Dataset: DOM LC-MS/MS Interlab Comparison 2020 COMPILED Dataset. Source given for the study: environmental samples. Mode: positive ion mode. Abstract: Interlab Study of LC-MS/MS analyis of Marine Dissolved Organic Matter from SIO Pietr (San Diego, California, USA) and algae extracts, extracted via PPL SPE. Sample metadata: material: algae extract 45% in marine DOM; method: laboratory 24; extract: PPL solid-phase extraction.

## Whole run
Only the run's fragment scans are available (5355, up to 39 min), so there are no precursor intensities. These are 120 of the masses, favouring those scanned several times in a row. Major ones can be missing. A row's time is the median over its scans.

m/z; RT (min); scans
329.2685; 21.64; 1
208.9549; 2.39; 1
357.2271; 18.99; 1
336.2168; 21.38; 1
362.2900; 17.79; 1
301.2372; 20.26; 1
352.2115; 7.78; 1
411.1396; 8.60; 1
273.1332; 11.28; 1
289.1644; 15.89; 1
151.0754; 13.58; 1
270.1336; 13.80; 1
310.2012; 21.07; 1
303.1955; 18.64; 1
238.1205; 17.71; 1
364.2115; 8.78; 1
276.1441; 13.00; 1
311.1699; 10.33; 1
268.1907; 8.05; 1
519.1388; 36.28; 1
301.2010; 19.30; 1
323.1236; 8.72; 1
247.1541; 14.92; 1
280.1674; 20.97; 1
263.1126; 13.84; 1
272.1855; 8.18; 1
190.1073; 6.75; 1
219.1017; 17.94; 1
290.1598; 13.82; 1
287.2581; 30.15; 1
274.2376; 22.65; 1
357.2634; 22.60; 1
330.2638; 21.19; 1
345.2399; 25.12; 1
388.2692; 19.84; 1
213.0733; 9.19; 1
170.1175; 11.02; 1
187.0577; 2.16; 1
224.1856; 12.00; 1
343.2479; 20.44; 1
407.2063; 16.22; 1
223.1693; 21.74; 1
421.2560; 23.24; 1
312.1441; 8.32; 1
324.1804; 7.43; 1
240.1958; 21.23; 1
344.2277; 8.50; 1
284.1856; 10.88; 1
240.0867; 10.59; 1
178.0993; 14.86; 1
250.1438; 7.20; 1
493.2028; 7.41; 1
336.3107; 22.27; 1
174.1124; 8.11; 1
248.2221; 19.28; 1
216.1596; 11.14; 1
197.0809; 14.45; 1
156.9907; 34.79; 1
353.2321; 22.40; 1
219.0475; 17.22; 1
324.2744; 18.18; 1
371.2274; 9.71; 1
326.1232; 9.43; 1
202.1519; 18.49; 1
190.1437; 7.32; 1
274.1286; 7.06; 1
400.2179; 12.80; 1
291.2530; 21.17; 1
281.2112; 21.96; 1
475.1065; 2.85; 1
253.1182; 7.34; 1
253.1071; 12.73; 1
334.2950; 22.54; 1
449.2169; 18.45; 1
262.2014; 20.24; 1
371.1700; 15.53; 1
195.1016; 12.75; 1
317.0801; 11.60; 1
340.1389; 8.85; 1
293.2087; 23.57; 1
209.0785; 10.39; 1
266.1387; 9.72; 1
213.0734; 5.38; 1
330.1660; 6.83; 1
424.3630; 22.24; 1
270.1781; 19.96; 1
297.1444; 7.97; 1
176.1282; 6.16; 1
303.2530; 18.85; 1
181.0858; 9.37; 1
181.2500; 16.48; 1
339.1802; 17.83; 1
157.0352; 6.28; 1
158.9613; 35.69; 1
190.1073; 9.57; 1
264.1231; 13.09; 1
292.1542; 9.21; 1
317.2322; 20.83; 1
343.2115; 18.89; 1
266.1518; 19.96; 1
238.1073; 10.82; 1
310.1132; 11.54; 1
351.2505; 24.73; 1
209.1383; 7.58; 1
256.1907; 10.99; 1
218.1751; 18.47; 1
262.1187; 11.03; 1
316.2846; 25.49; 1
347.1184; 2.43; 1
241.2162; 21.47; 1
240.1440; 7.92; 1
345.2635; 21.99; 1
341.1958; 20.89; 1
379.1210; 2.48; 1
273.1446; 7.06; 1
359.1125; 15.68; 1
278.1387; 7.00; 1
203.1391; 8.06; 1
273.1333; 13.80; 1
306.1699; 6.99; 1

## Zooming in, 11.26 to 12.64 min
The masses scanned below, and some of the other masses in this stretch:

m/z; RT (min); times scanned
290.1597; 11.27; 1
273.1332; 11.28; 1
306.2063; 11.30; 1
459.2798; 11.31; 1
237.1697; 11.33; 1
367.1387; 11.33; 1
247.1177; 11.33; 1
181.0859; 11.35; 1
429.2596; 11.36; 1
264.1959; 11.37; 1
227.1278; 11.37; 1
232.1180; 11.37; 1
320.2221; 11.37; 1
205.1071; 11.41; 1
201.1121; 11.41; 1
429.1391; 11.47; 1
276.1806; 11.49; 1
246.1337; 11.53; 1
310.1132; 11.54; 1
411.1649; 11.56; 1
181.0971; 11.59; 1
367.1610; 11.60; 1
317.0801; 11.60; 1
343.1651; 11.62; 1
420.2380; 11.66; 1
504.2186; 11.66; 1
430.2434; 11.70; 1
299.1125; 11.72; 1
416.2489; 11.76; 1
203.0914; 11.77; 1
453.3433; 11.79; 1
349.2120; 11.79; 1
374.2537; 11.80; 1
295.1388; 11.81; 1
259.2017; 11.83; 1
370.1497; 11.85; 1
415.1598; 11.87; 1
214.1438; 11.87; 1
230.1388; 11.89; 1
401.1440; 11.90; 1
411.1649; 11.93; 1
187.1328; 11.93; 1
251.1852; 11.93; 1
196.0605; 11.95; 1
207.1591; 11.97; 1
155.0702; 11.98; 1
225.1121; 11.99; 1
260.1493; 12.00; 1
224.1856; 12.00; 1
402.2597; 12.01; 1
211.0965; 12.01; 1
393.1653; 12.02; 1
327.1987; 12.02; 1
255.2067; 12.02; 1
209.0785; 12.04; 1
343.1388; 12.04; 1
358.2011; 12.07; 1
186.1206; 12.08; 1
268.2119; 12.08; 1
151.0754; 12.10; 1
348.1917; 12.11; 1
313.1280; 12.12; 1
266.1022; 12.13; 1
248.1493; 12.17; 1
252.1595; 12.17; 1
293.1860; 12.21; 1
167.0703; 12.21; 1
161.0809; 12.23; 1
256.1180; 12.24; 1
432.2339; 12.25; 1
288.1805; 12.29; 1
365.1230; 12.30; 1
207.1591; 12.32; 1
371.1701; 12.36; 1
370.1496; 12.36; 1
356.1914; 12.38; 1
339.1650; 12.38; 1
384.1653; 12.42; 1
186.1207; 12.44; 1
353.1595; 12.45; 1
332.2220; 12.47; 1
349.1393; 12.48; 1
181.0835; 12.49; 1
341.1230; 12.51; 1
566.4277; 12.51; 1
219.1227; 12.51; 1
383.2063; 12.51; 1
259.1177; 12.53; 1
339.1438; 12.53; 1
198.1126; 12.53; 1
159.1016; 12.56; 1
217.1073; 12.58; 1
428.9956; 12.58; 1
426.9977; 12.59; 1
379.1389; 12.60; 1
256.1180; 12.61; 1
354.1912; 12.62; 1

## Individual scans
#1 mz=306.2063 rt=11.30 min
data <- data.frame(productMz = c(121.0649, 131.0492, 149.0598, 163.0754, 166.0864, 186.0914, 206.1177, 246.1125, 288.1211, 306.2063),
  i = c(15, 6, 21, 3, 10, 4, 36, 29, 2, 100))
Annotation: C18H28NO3+; most likely C18H27NO3 as [M+H]+. No structure assigned.
Possible structures for C18H27NO3 [M+H]+ (probability):
- 0.13 CC1(C)CC(O)CC(C)(C)N1CCOC(=O)c1ccccc1 (in silico)
- 0.87 not listed
Assigned peaks:
- 306.2063 C18H28NO3+ (precursor)
- 206.1177 C12H16NO2+ (C6H12O lost)
- 166.0864 C9H12NO2+ (C9H16O lost)
- 163.0754 C10H11O2+ (C8H17NO lost)
- 149.0598 C9H9O2+ (C9H19NO lost)
- 131.0492 C9H7O+ (C9H21NO2 lost)
- 121.0649 C8H9O+ (C10H19NO2 lost)

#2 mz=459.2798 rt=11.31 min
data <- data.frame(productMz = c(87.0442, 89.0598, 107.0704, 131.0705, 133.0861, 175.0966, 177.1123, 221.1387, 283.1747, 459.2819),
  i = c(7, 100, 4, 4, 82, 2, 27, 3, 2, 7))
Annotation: Formula C20H42O11, ion [M+H]+. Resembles decaethylene glycol (O(CCOCCOCCOCCO)CCOCCOCCOCCOCCOCCO) but not peak for peak; possibly an isomer. Compound class: Organic oxygen compounds > Organooxygen compounds.
Assigned peaks:
- 459.2819 C20H43O11+ (precursor)
- 283.1747 C12H27O7+ (C8H16O4 lost)
- 221.1387 C10H21O5+
- 177.1123 C8H17O4+
- 175.0966 C8H15O4+
- 133.0861 C6H13O3+
- 131.0705 C6H11O3+
- 107.0704 C4H11O3+
- 89.0598 C4H9O2+
- 87.0442 C4H7O2+

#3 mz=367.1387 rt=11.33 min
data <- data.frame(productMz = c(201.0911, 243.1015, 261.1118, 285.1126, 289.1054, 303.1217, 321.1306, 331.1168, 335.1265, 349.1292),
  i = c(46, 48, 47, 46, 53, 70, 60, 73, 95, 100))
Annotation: C18H23O8+; most likely C18H22O8 as [M+H]+. No structure assigned.
Assigned peaks:
- 349.1292 C18H21O7+ (H2O lost)
- 285.1126 C17H17O4+
- 261.1118 C15H17O4+ (C3H6O4 lost)
- 243.1015 C15H15O3+ (C3H8O5 lost)
- 201.0911 C13H13O2+ (C5H10O6 lost)

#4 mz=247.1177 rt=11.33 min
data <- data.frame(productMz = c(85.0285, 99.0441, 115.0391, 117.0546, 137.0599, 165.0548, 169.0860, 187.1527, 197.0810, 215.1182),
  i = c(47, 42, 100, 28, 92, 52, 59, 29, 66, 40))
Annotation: C11H19O6+; most likely C11H18O6 as [M+H]+. No structure assigned.
Assigned peaks:
- 197.0810 C10H13O4+
- 169.0860 C9H13O3+ (C2H6O3 lost)
- 165.0548 C9H9O3+
- 137.0599 C8H9O2+
- 117.0546 C5H9O3+ (C6H10O3 lost)
- 115.0391 C5H7O3+ (C6H12O3 lost)
- 99.0441 C5H7O2+ (C6H12O4 lost)
- 85.0285 C4H5O2+ (C7H14O4 lost)

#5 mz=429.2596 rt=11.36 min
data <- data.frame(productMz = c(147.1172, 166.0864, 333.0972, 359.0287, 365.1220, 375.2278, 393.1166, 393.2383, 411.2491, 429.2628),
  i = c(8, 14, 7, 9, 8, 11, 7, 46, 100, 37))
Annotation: Formula only (level 4): C21H36N2O7, [M+H]+.
Assigned peaks:
- 429.2628 C21H37N2O7+ (precursor)
- 411.2491 C21H35N2O6+ (H2O lost)
- 393.2383 C21H33N2O5+ (2 H2O lost)
- 375.2278 C21H31N2O4+ (3 H2O lost)
- 166.0864 C9H12NO2+
- 147.1172 C11H15+

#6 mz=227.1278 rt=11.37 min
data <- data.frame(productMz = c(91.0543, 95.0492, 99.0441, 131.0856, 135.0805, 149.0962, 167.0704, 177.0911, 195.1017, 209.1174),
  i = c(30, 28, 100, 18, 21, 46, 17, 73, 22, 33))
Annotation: C12H19O4+; most likely C12H18O4 as [M+H]+. No structure assigned.
Assigned peaks:
- 209.1174 C12H17O3+ (H2O lost)
- 195.1017 C11H15O3+ (CH4O lost)
- 177.0911 C11H13O2+
- 167.0704 C9H11O3+ (C3H8O lost)
- 149.0962 C10H13O+ (C2H6O3 lost)
- 135.0805 C9H11O+ (C3H8O3 lost)
- 131.0856 C10H11+
- 99.0441 C5H7O2+ (C7H12O2 lost)
- 95.0492 C6H7O+ (C6H12O3 lost)
- 91.0543 C7H7+ (C5H12O4 lost)

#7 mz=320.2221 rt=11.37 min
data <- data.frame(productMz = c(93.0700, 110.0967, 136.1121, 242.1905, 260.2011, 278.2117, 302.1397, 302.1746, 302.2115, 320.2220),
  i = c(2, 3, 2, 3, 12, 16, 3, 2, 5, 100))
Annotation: Ion formula C19H30NO3+; adduct and structure open.
Assigned peaks:
- 320.2220 C19H30NO3+ (precursor)
- 302.2115 C19H28NO2+ (H2O lost)
- 278.2117 C17H28NO2+ (C2H2O lost)
- 260.2011 C17H26NO+ (C2H4O2 lost)
- 242.1905 C17H24N+ (C2H6O3 lost)
- 136.1121 C9H14N+ (C10H16O3 lost)
- 110.0967 C7H12N+
- 93.0700 C7H9+

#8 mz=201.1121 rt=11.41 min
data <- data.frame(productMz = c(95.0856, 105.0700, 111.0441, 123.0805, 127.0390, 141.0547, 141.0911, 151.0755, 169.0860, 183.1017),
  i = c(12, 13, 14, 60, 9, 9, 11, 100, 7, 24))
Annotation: Ion formula C10H17O4+; adduct and structure open.
Assigned peaks:
- 183.1017 C10H15O3+ (H2O lost)
- 169.0860 C9H13O3+ (CH4O lost)
- 151.0755 C9H11O2+
- 141.0911 C8H13O2+ (C2H4O2 lost)
- 141.0547 C7H9O3+ (C3H8O lost)
- 127.0390 C6H7O3+ (C4H10O lost)
- 123.0805 C8H11O+ (C2H6O3 lost)
- 111.0441 C6H7O2+ (C4H10O2 lost)
- 105.0700 C8H9+
- 95.0856 C7H11+ (C3H6O4 lost)

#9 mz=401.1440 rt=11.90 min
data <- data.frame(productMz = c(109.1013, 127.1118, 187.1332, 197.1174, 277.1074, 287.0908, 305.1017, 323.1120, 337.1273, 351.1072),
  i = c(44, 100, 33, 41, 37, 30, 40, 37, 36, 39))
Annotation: Losses from the precursor: CH2O2 + H2O to 337.1273. By mass alone: 127.1118 C8H15O+, 109.1013 C8H13+.

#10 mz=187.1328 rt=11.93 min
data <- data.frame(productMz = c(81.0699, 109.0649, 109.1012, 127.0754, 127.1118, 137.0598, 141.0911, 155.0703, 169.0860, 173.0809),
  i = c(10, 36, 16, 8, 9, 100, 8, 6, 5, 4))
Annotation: C10H19O3+; most likely C10H18O3 as [M+H]+. No structure assigned. Some main peaks are unassigned, so the spectrum may be mixed.

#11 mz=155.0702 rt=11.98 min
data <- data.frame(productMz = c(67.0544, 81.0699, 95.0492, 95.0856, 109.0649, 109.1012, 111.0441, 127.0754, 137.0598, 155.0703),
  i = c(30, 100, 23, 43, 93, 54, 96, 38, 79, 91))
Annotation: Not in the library, but it fragments like 2-(hydroxymethyl)benzoic acid (O=C(O)c1ccccc1CO) offset by +2.0157 = +H2. So [M+H]+ of C8H10O3. Probably two more hydrogens (a reduced form); the site is not known. The formula is firmer than the structure.
Assigned peaks:
- 155.0703 C8H11O3+ (precursor)
- 137.0598 C8H9O2+ (H2O lost)
- 127.0754 C7H11O2+ (CO lost)
- 111.0441 C6H7O2+ (C2H4O lost)
- 109.0649 C7H9O+ (CH2O2 lost)
- 95.0492 C6H7O+ (C2H4O2 lost)
- 81.0699 C6H9+ (C2H2O3 lost)
- 67.0544 C5H7+ (C3H4O3 lost)

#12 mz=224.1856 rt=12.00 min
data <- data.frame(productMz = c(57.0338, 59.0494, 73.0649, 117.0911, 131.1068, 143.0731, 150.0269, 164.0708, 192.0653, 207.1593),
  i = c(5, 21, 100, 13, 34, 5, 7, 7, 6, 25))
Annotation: C10H26NO4+; most likely C10H22O4 as [M+NH4]+. No structure assigned. Likely class: Organooxygen compounds.
Assigned peaks:
- 207.1593 C10H23O4+ (NH3 lost)
- 131.1068 C7H15O2+
- 117.0911 C6H13O2+
- 73.0649 C4H9O+
- 59.0494 C3H7O+
- 57.0338 C3H5O+

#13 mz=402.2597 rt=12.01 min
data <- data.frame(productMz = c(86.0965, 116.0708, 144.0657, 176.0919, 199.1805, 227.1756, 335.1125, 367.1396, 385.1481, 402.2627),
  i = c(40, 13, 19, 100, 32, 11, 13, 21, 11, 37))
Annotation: Losses from the precursor: C8H13NO5 to 199.1805. By mass alone: 144.0657 C6H10NO3+, 116.0708 C5H10NO2+, 86.0965 C5H12N+. Possible markers: 86.0965 (leucine or isoleucine immonium). Candidate ion formulas, none certain: C19H36N3O6+, score 0.22.

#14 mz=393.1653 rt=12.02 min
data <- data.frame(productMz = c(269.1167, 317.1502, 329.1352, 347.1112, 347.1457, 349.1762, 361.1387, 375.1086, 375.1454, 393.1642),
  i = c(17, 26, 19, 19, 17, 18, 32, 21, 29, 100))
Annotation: Losses from the precursor: CH4O to 361.1387, CO2 to 349.1762.

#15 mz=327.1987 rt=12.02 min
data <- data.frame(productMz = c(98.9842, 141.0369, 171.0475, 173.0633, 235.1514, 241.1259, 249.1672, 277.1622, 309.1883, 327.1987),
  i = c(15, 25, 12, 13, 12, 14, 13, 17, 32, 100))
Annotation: Precursor ion composition C18H31O3S+; no structure assigned.
Assigned peaks:
- 327.1987 C18H31O3S+ (precursor)
- 309.1883 C18H29O2S+ (H2O lost)
- 277.1622 C17H25OS+
- 249.1672 C16H25S+ (C2H6O3 lost)
- 241.1259 C13H21O2S+ (C5H10O lost)
- 235.1514 C15H23S+ (C3H8O3 lost)
- 173.0633 C8H13O2S+ (C10H18O lost)
- 171.0475 C8H11O2S+ (C10H20O lost)
- 141.0369 C7H9OS+ (C11H22O2 lost)

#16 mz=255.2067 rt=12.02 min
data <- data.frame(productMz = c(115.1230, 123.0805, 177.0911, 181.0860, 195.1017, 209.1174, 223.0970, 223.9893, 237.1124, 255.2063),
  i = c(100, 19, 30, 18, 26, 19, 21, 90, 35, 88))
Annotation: By mass alone: 123.0805 C8H11O+, 115.1230 C6H15N2+.

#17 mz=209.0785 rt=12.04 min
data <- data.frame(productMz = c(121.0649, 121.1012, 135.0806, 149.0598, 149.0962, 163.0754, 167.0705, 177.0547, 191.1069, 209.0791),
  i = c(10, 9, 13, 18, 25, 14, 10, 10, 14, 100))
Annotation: Best ion formula, uncertain: C9H14NaO4+.

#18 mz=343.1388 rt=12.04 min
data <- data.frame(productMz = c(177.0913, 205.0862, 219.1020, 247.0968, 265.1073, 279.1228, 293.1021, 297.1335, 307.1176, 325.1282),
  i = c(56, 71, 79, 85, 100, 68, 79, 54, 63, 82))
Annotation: C16H23O8+; most likely C16H22O8 as [M+H]+. No structure assigned.
Assigned peaks:
- 325.1282 C16H21O7+ (H2O lost)
- 307.1176 C16H19O6+ (2 H2O lost)
- 297.1335 C15H21O6+ (CH2O2 lost)
- 293.1021 C15H17O6+
- 279.1228 C15H19O5+ (CH2O2 + H2O lost)
- 265.1073 C14H17O5+ (C2H6O3 lost)
- 247.0968 C14H15O4+
- 219.1020 C13H15O3+ (C3H8O5 lost)
- 205.0862 C12H13O3+ (C4H10O5 lost)
- 177.0913 C11H13O2+ (C5H10O6 lost)

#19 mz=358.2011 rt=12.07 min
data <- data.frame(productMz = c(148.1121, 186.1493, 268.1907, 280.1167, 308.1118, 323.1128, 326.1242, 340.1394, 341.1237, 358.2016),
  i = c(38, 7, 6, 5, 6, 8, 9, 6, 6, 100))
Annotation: By mass alone: 148.1121 C10H14N+.

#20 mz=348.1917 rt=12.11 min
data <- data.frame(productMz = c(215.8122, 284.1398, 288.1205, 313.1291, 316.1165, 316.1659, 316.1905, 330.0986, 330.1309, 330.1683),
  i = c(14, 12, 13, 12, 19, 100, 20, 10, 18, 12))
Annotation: Reads as metal adduct ion.

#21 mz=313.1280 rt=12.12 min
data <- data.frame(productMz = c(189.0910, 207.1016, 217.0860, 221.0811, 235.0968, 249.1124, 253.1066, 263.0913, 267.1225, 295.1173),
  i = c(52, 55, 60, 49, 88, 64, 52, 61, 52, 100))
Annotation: C15H21O7+; most likely C15H20O7 as [M+H]+. No structure assigned.
Assigned peaks:
- 295.1173 C15H19O6+ (H2O lost)
- 267.1225 C14H19O5+ (CH2O2 lost)
- 263.0913 C14H15O5+
- 253.1066 C13H17O5+ (C2H4O2 lost)
- 249.1124 C14H17O4+ (CH2O2 + H2O lost)
- 235.0968 C13H15O4+ (C2H6O3 lost)
- 221.0811 C12H13O4+ (C3H8O3 lost)
- 217.0860 C13H13O3+
- 207.1016 C12H15O3+ (C3H6O4 lost)
- 189.0910 C12H13O2+ (C3H8O5 lost)

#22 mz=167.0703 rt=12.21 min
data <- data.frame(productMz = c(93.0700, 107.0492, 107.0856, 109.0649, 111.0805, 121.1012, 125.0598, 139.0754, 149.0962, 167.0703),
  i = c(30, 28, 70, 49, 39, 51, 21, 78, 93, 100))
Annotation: C9H11O3+; most likely C9H10O3 as [M+H]+. No structure assigned.
Possible structures for C9H10O3 [M+H]+ (probability):
- 0.05 3-phenyllactic acid, O=C(O)C(O)Cc1ccccc1
- 0.05 COC(C(=O)O)c1ccccc1
- 0.90 not listed
Assigned peaks:
- 167.0703 C9H11O3+ (precursor)
- 139.0754 C8H11O2+ (CO lost)
- 125.0598 C7H9O2+ (C2H2O lost)
- 111.0805 C7H11O+ (C2O2 lost)
- 109.0649 C7H9O+ (C2H2O2 lost)
- 107.0492 C7H7O+ (C2H4O2 lost)
- 93.0700 C7H9+ (C2H2O3 lost)

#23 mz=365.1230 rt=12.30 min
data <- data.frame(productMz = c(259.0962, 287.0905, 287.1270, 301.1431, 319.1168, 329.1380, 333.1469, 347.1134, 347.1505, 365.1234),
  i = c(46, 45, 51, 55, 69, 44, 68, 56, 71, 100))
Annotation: C18H21O8+; most likely C18H20O8 as [M+H]+. No structure assigned.
Assigned peaks:
- 365.1234 C18H21O8+ (precursor)
- 347.1134 C18H19O7+ (H2O lost)
- 259.0962 C15H15O4+ (C3H6O4 lost)

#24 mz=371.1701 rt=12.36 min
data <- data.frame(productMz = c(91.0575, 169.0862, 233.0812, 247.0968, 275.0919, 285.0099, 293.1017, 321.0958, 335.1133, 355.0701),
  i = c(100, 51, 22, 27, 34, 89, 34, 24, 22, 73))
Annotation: Reads as siloxane background ion.

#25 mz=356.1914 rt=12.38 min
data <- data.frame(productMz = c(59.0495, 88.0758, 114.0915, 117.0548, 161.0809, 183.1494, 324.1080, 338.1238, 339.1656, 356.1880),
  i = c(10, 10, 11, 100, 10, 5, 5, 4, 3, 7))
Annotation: [M+NH4]+ of C14H26O9; a weak lead is COC(=O)COCCOCCOCCOCCOCC(=O)OC or something close to it. Likely class: Carboxylic acids and derivatives.
Possible structures for C14H26O9 [M+NH4]+ (probability):
- 0.07 COC(=O)COCCOCCOCCOCCOCC(=O)OC
- 0.05 O=C(O)CCOCCOCCOCCOCCOCCC(=O)O
- 0.88 not listed
Assigned peaks:
- 356.1880 C14H30NO9+ (precursor)
- 161.0809 C7H13O4+ (C7H17NO5 lost)
- 117.0548 C5H9O3+
- 59.0495 C3H7O+

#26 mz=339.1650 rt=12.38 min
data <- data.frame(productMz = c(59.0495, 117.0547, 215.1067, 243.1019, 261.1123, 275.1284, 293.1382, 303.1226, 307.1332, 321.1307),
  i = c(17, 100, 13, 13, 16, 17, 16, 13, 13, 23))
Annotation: Comes out with scan 25, and together they fit one molecule, C14H26O9, as [M+NH4]+ there and [M+H]+ here. So this ion is probably C14H27O9+.

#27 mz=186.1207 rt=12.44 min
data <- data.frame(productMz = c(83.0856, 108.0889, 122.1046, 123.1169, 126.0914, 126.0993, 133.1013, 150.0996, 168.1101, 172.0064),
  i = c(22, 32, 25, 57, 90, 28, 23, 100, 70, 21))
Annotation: Ion formula C10H17O3+; adduct and structure open. What was isolated is the M+1 isotope of that ion.

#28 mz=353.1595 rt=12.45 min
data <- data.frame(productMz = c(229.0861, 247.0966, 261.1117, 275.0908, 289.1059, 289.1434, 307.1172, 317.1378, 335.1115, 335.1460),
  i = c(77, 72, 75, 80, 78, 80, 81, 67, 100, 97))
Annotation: C18H25O7+; most likely C18H24O7 as [M+H]+. No structure assigned.
Assigned peaks:
- 317.1378 C18H21O5+ (2 H2O lost)
- 307.1172 C16H19O6+ (C2H6O lost)
- 289.1434 C17H21O4+ (CH2O2 + H2O lost)
- 275.0908 C15H15O5+
- 261.1117 C15H17O4+ (C3H8O3 lost)
- 247.0966 C14H15O4+ (C4H10O3 lost)

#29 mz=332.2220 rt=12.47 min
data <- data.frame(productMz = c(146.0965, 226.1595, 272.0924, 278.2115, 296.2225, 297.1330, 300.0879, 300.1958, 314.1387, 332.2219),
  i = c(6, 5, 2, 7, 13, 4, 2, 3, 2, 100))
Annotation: Best ion formula, uncertain: C20H30NO3+.

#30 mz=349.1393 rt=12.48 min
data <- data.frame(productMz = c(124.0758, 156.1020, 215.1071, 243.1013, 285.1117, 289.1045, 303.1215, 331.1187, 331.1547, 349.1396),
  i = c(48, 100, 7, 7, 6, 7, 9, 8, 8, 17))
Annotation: C17H21N2O6+; most likely C17H20N2O6 as [M+H]+. No structure assigned. A better scan would help confirm this.
Assigned peaks:
- 349.1396 C17H21N2O6+ (precursor)
- 243.1013 C15H15O3+ (C2H6N2O3 lost)
- 215.1071 C14H15O2+ (C3H6N2O4 lost)
- 156.1020 C8H14NO2+ (C9H7NO4 lost)
- 124.0758 C7H10NO+

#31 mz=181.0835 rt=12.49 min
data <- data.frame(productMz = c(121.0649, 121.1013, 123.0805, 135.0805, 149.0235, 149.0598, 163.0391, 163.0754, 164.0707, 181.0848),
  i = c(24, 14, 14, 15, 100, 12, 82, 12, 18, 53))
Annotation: Best ion formula, uncertain: C8H14NaO3+. The call may need more than this one scan. Some main peaks are unassigned, so the spectrum may be mixed.

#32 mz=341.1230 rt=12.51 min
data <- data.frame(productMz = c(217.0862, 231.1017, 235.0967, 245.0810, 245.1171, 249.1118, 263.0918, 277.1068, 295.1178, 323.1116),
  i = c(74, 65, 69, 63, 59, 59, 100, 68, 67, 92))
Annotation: C16H21O8+; most likely C16H20O8 as [M+H]+. No structure assigned.
Assigned peaks:
- 295.1178 C15H19O6+ (CH2O2 lost)
- 277.1068 C15H17O5+ (CH2O2 + H2O lost)
- 263.0918 C14H15O5+ (C2H6O3 lost)
- 249.1118 C14H17O4+ (C2H4O4 lost)
- 245.1171 C15H17O3+ (CH4O5 lost)
- 245.0810 C14H13O4+
- 235.0967 C13H15O4+ (C3H6O4 lost)
- 231.1017 C14H15O3+ (C2H6O5 lost)
- 217.0862 C13H13O3+ (C3H8O5 lost)

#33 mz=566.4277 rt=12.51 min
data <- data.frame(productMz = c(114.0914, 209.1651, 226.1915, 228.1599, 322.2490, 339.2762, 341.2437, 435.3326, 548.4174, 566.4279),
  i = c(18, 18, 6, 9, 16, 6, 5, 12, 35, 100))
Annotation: [M+H]+ of C30H55N5O5; best candidate, uncertain: O=C1CCCCCNC(=O)CCCCCNC(=O)CCCCCNC(=O)CCCCCNC(=O)CCCCCN1.
Possible structures for C30H55N5O5 [M+H]+ (probability):
- 0.58 O=C1CCCCCNC(=O)CCCCCNC(=O)CCCCCNC(=O)CCCCCNC(=O)CCCCCN1
- 0.42 not listed
Assigned peaks:
- 566.4279 C30H56N5O5+ (precursor)
- 548.4174 C30H54N5O4+ (H2O lost)
- 435.3326 C24H43N4O3+ (C6H13NO2 lost)
- 341.2437 C18H33N2O4+
- 339.2762 C18H35N4O2+
- 322.2490 C18H32N3O2+
- 228.1599 C12H22NO3+
- 226.1915 C12H24N3O+
- 209.1651 C12H21N2O+
- 114.0914 C6H12NO+

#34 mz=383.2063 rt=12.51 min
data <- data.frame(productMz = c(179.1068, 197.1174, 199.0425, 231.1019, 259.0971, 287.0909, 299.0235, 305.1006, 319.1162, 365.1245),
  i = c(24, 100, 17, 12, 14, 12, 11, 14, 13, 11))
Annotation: Best ion formula, uncertain: C20H31O7+. The call may need more than this one scan.
Assigned peaks:
- 197.1174 C11H17O3+ (C9H14O4 lost)
- 179.1068 C11H15O2+

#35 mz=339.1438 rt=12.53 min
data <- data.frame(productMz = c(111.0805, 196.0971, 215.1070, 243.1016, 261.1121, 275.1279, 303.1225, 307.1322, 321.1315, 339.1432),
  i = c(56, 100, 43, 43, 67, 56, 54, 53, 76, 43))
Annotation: C17H23O7+; most likely C17H22O7 as [M+H]+. No structure assigned.
Assigned peaks:
- 339.1432 C17H23O7+ (precursor)
- 303.1225 C17H19O5+ (2 H2O lost)
- 275.1279 C16H19O4+ (CH2O2 + H2O lost)
- 261.1121 C15H17O4+ (C2H6O3 lost)
- 243.1016 C15H15O3+
- 215.1070 C14H15O2+ (C3H8O5 lost)
- 111.0805 C7H11O+

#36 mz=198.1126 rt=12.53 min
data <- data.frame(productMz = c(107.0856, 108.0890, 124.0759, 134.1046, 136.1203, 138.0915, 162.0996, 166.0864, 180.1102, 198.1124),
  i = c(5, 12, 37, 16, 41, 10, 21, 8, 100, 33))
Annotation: Losses from the precursor: C2H4O2 to 138.0915. By mass alone: 166.0864 C9H12NO2+, 138.0915 C8H12NO+, 124.0759 C7H10NO+, 107.0856 C8H11+.

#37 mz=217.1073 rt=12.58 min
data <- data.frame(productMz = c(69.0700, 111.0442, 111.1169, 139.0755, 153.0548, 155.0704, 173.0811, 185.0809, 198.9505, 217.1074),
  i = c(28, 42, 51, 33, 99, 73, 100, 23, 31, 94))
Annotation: Best ion formula, uncertain: C10H17O5+.
Assigned peaks:
- 217.1074 C10H17O5+ (precursor)
- 185.0809 C9H13O4+ (CH4O lost)
- 173.0811 C8H13O4+ (C2H4O lost)
- 155.0704 C8H11O3+ (C2H6O2 lost)
- 153.0548 C8H9O3+
- 139.0755 C8H11O2+ (C2H6O3 lost)
- 111.1169 C8H15+ (C2H2O5 lost)
- 111.0442 C6H7O2+ (C4H10O3 lost)
- 69.0700 C5H9+ (C5H8O5 lost)

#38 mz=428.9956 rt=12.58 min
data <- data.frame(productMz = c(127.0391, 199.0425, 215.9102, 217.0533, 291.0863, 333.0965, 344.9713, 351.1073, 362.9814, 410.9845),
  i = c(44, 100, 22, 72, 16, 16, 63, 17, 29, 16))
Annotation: Losses from the precursor: H2O to 410.9845. By mass alone: 127.0391 C6H7O3+.

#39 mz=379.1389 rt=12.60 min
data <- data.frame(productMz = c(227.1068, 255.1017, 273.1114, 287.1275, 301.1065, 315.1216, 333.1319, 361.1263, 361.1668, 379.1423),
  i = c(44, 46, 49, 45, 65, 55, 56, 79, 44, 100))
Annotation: Not annotated.

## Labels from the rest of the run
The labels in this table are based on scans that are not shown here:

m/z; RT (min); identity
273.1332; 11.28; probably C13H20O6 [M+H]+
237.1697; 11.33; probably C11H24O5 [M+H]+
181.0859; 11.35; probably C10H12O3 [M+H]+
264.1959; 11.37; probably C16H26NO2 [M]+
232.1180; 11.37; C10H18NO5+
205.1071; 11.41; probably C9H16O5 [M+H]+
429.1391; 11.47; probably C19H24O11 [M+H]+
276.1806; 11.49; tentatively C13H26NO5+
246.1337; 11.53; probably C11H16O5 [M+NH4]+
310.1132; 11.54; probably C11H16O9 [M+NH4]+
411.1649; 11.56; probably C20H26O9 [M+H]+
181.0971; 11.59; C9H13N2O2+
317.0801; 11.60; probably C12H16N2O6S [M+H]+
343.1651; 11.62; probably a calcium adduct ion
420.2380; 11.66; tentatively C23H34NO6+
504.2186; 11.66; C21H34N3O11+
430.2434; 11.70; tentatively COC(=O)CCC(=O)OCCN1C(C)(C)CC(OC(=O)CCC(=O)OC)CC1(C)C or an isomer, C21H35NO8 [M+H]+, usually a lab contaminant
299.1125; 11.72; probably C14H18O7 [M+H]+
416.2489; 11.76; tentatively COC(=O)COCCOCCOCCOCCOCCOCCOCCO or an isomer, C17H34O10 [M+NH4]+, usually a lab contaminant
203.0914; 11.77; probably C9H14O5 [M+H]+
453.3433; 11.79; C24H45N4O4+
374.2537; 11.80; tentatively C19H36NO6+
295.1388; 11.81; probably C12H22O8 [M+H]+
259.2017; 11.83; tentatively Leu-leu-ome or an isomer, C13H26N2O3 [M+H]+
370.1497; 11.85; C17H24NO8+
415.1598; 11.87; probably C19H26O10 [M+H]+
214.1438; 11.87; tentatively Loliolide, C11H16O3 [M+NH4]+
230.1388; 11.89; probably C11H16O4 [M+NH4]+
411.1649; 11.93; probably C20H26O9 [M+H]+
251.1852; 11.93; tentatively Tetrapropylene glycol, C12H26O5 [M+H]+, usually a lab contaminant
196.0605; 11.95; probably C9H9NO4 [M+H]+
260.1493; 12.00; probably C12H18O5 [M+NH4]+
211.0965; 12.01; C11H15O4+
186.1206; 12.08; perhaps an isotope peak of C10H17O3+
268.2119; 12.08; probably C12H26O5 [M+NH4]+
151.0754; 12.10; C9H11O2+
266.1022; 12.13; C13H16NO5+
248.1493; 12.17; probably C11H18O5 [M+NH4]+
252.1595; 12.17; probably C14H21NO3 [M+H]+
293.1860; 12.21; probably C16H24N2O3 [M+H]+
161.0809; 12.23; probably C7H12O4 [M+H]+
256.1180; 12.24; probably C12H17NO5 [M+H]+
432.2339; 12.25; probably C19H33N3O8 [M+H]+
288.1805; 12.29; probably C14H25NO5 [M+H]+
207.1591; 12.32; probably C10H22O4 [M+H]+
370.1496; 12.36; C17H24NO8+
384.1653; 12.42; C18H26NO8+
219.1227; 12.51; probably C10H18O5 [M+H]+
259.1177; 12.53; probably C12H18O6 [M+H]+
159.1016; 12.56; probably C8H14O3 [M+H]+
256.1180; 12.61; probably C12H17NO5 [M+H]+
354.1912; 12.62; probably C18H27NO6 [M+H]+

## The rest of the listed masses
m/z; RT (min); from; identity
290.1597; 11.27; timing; probably [M+NH4]+ of the molecule that gives 273.1332 (C13H20O6)
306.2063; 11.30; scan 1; probably C18H27NO3 [M+H]+
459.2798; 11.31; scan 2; tentatively decaethylene glycol or an isomer, C20H42O11 [M+H]+, usually a lab contaminant
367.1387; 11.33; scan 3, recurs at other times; probably C18H22O8 [M+H]+ (perhaps background, or a peak's tail)
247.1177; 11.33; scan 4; probably C11H18O6 [M+H]+
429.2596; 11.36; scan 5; probably C21H36N2O7 [M+H]+
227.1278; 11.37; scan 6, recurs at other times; probably C12H18O4 [M+H]+ (perhaps background, or a peak's tail)
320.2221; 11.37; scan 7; C19H30NO3+
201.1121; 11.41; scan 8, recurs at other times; C10H17O4+ (perhaps background, or a peak's tail)
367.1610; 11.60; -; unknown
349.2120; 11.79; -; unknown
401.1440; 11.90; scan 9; unknown
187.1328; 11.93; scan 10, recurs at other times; probably C10H18O3 [M+H]+ (the spectrum may be mixed) (perhaps background, or a peak's tail)
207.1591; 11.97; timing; probably [M+H]+ of the molecule that gives 224.1856 (C10H22O4)
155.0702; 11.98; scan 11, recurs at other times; probably C8H10O3 [M+H]+ (perhaps background, or a peak's tail)
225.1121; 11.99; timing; probably [M+H-H2O]+ of the molecule that gives 260.1493 (C12H18O5)
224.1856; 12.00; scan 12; probably C10H22O4 [M+NH4]+
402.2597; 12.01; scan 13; unknown
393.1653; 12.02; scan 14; unknown
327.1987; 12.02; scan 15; C18H31O3S+
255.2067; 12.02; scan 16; unknown
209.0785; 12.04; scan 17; tentatively C9H14NaO4+
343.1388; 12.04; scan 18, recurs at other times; probably C16H22O8 [M+H]+ (perhaps background, or a peak's tail)
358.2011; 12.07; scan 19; unknown
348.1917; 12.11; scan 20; probably a metal adduct ion
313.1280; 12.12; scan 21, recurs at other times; probably C15H20O7 [M+H]+ (perhaps background, or a peak's tail)
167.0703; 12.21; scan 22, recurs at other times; probably C9H10O3 [M+H]+ (perhaps background, or a peak's tail)
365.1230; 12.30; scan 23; probably C18H20O8 [M+H]+
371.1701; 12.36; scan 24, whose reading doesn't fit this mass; unknown
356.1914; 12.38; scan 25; tentatively COC(=O)COCCOCCOCCOCCOCC(=O)OC or an isomer, C14H26O9 [M+NH4]+, usually a lab contaminant
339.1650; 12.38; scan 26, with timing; probably [M+H]+ of the molecule that gives 356.1914 (tentatively COC(=O)COCCOCCOCCOCCOCC(=O)OC or an isomer), usually a lab contaminant
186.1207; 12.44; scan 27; perhaps an isotope peak of C10H17O3+
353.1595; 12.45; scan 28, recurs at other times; probably C18H24O7 [M+H]+ (perhaps background, or a peak's tail)
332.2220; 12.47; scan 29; tentatively C20H30NO3+
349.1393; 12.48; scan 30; probably C17H20N2O6 [M+H]+
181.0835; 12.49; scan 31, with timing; probably [M+Na]+ of the molecule that gives 159.1016 (C8H14O3)
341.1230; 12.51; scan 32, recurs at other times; probably C16H20O8 [M+H]+ (perhaps background, or a peak's tail)
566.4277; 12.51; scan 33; tentatively O=C1CCCCCNC(=O)CCCCCNC(=O)CCCCCNC(=O)CCCCCNC(=O)CCCCCN1, C30H55N5O5 [M+H]+, usually a lab contaminant
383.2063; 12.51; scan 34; tentatively C20H31O7+
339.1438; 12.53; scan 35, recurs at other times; probably C17H22O7 [M+H]+ (perhaps background, or a peak's tail)
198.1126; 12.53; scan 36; unknown
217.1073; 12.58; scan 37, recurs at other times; tentatively C10H17O5+ (perhaps background, or a peak's tail)
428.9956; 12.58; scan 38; unknown
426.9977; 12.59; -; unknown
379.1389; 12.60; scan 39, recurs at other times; unknown (perhaps background, or a peak's tail)

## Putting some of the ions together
- At 11.28 min, 2 masses probably come from one molecule, C13H20O6: 273.1332 [M+H]+ and 290.1597 [M+NH4]+.
- At 12.00 min, 2 masses probably come from one molecule, C12H18O5: 260.1493 [M+NH4]+ and 225.1121 [M+H-H2O]+.
- At 12.00 min, 2 masses probably come from one molecule, C10H22O4: 224.1856 [M+NH4]+ and 207.1591 [M+H]+.
- At 12.38 min, 2 masses probably come from one molecule, tentatively COC(=O)COCCOCCOCCOCCOCC(=O)OC or an isomer (C14H26O9), usually a lab contaminant: 356.1914 [M+NH4]+ and 339.1650 [M+H]+.
- At 12.56 min, 2 masses probably come from one molecule, C8H14O3: 159.1016 [M+H]+ and 181.0835 [M+Na]+.